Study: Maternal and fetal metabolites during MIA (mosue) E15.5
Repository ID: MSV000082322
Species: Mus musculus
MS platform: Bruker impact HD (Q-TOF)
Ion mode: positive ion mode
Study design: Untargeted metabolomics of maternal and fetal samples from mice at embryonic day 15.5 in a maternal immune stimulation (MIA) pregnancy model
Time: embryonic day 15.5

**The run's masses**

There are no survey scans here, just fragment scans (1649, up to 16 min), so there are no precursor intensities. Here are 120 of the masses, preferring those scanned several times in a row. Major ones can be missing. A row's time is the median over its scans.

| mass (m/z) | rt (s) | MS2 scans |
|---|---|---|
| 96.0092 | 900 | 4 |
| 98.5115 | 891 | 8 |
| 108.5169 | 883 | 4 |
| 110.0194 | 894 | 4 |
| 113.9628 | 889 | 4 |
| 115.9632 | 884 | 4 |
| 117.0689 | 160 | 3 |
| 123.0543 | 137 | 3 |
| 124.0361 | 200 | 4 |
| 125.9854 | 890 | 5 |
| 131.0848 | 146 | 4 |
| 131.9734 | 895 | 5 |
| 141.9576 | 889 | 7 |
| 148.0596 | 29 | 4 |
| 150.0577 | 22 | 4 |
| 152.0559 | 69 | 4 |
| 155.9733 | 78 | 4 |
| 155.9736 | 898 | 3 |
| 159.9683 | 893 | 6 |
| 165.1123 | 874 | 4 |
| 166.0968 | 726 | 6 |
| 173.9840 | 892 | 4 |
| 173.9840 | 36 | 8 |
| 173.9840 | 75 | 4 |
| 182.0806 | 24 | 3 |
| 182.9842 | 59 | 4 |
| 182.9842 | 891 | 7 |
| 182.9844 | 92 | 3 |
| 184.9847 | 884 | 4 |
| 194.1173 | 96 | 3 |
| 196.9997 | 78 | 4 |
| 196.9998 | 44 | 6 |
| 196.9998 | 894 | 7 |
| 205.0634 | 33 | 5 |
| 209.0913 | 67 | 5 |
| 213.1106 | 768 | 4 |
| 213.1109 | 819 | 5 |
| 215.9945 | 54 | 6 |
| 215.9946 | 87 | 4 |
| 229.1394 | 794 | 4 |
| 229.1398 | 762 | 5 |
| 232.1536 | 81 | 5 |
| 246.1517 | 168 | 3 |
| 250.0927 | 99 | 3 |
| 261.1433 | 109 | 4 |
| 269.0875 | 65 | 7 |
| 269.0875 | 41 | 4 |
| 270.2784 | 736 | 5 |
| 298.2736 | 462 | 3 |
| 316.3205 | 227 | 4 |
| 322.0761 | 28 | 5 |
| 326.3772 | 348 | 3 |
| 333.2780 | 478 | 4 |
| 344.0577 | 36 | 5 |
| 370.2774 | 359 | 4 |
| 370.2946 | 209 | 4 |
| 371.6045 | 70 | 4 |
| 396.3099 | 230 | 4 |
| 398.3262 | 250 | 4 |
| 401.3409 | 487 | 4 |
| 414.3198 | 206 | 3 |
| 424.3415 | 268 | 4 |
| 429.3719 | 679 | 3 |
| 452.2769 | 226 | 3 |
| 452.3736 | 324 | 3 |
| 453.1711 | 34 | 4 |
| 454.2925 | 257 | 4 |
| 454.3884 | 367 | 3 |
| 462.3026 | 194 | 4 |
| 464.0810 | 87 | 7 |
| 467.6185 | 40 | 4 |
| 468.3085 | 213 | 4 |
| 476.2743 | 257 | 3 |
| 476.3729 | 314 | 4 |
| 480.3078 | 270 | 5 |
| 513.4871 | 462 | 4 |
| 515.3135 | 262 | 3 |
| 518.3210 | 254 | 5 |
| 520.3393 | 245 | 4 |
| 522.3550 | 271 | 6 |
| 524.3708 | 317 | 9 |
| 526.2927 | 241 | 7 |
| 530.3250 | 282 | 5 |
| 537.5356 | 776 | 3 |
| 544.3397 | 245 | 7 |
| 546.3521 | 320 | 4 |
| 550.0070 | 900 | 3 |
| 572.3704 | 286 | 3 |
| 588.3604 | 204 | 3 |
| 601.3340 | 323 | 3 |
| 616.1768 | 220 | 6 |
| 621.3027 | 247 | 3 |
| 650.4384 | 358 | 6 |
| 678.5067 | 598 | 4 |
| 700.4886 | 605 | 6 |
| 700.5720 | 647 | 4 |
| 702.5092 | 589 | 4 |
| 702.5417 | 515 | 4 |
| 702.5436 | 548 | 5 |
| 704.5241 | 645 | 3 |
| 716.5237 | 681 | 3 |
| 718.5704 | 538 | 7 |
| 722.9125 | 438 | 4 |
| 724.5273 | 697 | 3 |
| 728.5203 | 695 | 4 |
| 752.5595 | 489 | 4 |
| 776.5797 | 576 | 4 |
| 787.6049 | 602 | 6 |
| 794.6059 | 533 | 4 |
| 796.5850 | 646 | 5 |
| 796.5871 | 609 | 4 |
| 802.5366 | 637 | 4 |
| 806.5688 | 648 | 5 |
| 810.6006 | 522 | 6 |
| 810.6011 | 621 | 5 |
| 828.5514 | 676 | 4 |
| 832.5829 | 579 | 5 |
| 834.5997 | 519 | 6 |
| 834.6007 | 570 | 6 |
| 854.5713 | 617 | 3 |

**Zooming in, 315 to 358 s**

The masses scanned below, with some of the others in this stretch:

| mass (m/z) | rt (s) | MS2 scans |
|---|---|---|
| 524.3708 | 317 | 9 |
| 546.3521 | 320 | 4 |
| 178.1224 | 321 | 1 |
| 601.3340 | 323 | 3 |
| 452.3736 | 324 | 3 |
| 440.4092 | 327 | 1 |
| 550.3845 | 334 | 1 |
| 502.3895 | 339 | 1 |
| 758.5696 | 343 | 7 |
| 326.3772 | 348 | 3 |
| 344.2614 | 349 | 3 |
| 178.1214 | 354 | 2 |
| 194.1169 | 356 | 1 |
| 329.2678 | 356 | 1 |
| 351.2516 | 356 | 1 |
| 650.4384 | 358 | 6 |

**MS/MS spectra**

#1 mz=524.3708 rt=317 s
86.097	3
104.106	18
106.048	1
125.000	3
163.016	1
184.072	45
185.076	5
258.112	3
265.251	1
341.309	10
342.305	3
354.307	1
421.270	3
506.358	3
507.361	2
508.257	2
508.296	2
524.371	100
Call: lysophosphatidylcholine; LPC 18:0; C26H54NO7P; [M+H]+.

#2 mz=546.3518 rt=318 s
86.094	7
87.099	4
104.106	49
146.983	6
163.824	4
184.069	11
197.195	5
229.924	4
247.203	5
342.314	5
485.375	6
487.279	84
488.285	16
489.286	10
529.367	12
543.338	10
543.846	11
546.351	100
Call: Appears at about the same time as scan 1, and together they fit one molecule, C26H54NO7P, as [M+H]+ there and [M+Na]+ here. Assigned ions: 487.279 C23H45NaO7P+, 146.983 C4H4O4P+, 104.106 C5H14NO+. Probably LPC 18:0, C26H54NO7P, as [M+Na]+. (p = 0.88)

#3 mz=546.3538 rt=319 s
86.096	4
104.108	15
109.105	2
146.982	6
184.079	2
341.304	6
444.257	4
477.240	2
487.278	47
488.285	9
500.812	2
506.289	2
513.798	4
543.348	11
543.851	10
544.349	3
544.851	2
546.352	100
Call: Appears at about the same time as scan 1, and the two masses fit one molecule, C26H54NO7P, as [M+H]+ there and [M+Na]+ here. Assigned ions: 487.278 C23H45NaO7P+, 341.304 C21H41O3+, 86.096 C5H12N+. Probably LPC 18:0, C26H54NO7P, as [M+Na]+. (p = 0.82)

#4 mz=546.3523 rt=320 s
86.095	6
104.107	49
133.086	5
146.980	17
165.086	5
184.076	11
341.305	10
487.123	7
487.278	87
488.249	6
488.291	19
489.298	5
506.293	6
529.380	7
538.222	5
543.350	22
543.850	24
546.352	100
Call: Comes out with scan 1, and together they fit one molecule, C26H54NO7P, as [M+H]+ there and [M+Na]+ here. A weak lead: LPC 18:0, C26H54NO7P, [M+Na]+. (p = 0.68)

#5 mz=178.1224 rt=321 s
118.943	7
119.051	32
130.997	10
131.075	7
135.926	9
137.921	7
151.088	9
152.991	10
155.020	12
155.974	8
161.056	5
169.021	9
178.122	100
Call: Ion formula C11H16NO+; adduct and structure open. A better scan would help confirm this.

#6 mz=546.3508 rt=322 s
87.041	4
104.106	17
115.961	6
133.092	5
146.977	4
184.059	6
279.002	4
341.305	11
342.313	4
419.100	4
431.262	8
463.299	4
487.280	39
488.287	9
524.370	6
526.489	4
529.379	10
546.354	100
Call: Elutes with scan 1, and together they fit one molecule, C26H54NO7P, as [M+H]+ there and [M+Na]+ here. That would make the ion C26H54NNaO7P+.

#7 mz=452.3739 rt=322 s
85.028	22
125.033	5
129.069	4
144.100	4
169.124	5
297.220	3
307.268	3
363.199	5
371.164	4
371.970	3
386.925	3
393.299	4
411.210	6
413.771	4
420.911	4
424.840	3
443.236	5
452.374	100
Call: Lipid: CAR 20:2 (C27H49NO4, [M+H]+).

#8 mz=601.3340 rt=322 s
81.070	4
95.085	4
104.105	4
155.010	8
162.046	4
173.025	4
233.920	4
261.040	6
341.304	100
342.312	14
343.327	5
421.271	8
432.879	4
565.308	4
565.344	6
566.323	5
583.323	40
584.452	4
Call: Fragments: 583.323 C27H52O11P+, 421.271 C21H42O6P+, 341.304 C21H41O3+. Probably LPI 18:0, C27H53O12P, as [M+H]+. (p = 0.88)

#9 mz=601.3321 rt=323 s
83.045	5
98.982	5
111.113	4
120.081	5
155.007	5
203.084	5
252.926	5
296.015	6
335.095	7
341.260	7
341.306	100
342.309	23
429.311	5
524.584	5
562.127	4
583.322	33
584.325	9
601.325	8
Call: Assigned ions: 583.322 C27H52O11P+, 429.311 C24H46O4P+, 203.084 C16H11+. Best ion formula, uncertain: C27H54O12P+.

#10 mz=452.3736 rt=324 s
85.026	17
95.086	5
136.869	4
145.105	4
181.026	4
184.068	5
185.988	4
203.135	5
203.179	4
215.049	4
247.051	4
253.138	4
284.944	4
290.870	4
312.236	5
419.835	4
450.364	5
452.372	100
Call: Best ion formula, uncertain: C27H50NO4+.

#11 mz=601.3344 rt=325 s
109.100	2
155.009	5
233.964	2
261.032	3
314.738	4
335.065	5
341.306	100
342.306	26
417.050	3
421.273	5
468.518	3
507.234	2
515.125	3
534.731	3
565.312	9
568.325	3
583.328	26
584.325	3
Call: Ion formula C27H54O12P+; adduct and structure open. A better scan would help confirm this.

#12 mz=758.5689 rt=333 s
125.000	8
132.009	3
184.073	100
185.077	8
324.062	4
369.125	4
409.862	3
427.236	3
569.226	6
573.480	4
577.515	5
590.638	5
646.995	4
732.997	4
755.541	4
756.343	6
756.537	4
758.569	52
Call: Peaks explained: 577.515 C37H69O4+, 184.073 C5H15NO4P+, 125.000 C2H6O4P+. Likely formula C42H80NO8P ([M+H]+, ion C42H81NO8P+). (p = 0.92) Likely class: Glycerophospholipids.

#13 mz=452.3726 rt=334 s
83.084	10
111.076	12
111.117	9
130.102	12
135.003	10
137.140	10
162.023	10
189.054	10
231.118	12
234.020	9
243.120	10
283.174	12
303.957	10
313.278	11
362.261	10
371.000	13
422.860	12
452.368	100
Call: Best ion formula, uncertain: C27H50NO4+.

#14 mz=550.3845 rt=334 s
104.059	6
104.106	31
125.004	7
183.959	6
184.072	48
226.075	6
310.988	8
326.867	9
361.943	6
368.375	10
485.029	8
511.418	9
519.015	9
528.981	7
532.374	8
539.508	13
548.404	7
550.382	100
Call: Level 3: LPC 20:1 | C28H56NO7P | [M+H]+.

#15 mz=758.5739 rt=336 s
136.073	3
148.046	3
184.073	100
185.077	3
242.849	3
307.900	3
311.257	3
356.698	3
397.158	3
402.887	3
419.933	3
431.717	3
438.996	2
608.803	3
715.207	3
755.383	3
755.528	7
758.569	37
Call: Tentative formulas, best first: C42H80NO10+, score 0.13.

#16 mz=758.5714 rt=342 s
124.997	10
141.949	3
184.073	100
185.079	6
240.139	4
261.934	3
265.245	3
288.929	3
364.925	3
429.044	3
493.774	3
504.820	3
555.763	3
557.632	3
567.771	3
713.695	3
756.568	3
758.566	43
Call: Lipid: PC 34:2 (C42H80NO8P, [M+H]+). Sum composition; the individual chains are not resolved.

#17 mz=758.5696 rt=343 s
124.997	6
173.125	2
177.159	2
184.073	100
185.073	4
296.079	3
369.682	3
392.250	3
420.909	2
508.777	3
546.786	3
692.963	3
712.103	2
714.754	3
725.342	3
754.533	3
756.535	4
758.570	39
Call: Fragments are those of a phosphatidylcholine. Mass fits PC 34:2, C42H80NO8P, as [M+H]+.

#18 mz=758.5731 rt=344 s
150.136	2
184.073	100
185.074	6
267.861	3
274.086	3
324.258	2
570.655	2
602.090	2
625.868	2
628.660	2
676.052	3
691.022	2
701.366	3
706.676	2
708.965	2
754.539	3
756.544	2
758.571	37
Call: [M+H]+ of PC 34:2, C42H80NO8P. A better scan would help confirm this. (p = 0.90)

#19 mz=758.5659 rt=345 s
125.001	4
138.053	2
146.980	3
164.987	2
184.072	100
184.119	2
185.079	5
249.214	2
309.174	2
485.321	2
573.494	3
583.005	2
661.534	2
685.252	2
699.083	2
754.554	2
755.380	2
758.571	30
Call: Fragments: 185.079 C9H13O4+, 184.072 C5H15NO4P+. A weak lead: PC 34:2, C42H80NO8P, [M+H]+. (p = 0.51)

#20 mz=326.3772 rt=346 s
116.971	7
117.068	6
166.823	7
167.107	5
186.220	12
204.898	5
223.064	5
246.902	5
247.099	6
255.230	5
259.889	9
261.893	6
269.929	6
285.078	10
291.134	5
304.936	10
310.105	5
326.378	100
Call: Best ion formula, uncertain: C22H48N+.

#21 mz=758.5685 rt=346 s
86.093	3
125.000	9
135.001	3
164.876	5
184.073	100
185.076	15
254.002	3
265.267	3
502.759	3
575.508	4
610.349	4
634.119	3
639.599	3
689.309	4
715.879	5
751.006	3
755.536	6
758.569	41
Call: Likely formula C42H80NO8P ([M+H]+, ion C42H81NO8P+). (p = 0.98) Likely class: Glycerophospholipids.

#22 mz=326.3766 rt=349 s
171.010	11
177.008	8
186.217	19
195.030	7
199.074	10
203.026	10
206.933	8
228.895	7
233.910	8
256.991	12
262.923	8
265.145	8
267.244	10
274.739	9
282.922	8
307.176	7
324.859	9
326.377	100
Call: Best ion formula, uncertain: C22H48N+. A better scan would help confirm this.

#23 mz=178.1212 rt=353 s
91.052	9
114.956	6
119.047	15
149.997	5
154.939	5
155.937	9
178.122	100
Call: Best ion formula, uncertain: C11H16NO+. A better scan would help confirm this.

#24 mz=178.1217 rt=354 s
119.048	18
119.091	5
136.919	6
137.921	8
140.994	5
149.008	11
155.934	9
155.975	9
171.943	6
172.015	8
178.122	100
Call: Best ion formula, uncertain: C11H16NO+. A better scan would help confirm this.

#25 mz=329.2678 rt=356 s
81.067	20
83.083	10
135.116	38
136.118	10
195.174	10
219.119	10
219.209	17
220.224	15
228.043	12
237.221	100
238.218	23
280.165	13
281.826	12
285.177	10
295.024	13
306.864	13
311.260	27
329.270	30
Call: Probably MG 16:1, C19H36O4, as [M+H]+.

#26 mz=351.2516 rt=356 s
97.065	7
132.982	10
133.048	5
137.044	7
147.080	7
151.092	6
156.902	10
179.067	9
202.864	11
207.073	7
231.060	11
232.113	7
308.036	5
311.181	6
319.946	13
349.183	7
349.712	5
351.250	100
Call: Comes out with scan 25, and together they fit one molecule, C19H36O4, as [M+H]+ there and [M+Na]+ here. The ion is then C19H36NaO4+.

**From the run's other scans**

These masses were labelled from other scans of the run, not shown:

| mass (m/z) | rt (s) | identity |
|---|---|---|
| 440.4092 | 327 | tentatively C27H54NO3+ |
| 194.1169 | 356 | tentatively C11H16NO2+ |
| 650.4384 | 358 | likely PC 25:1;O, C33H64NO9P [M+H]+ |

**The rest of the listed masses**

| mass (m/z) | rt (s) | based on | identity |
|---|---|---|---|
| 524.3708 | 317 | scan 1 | LPC 18:0, C26H54NO7P [M+H]+ |
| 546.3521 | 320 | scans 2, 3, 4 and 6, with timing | probably [M+Na]+ of the molecule that gives 524.3708 (LPC 18:0) |
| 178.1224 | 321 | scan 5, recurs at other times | probably C11H16NO+ (perhaps background, or a peak's tail) |
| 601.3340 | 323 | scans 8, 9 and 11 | likely LPI 18:0, C27H53O12P [M+H]+ |
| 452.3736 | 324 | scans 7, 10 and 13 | CAR 20:2, C27H49NO4 [M+H]+ |
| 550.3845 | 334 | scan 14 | LPC 20:1, C28H56NO7P [M+H]+ |
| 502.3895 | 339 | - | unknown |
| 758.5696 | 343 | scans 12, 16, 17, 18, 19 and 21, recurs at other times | PC 34:2, C42H80NO8P [M+H]+ (perhaps background, or a peak's tail) |
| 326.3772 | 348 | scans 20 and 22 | tentatively C22H48N+ |
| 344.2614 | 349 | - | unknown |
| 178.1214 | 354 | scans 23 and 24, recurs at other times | tentatively C11H16NO+ (perhaps background, or a peak's tail) |
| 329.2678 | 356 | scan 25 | likely MG 16:1, C19H36O4 [M+H]+ |
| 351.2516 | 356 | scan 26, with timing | probably [M+Na]+ of the molecule that gives 329.2678 (likely MG 16:1) |

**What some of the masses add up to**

- At 317 s, 2 masses probably come from one molecule, LPC 18:0 (C26H54NO7P): 524.3708 [M+H]+ and 546.3521 [M+Na]+.
- At 356 s, 2 masses probably come from one molecule, likely MG 16:1 (C19H36O4): 329.2678 [M+H]+ and 351.2516 [M+Na]+.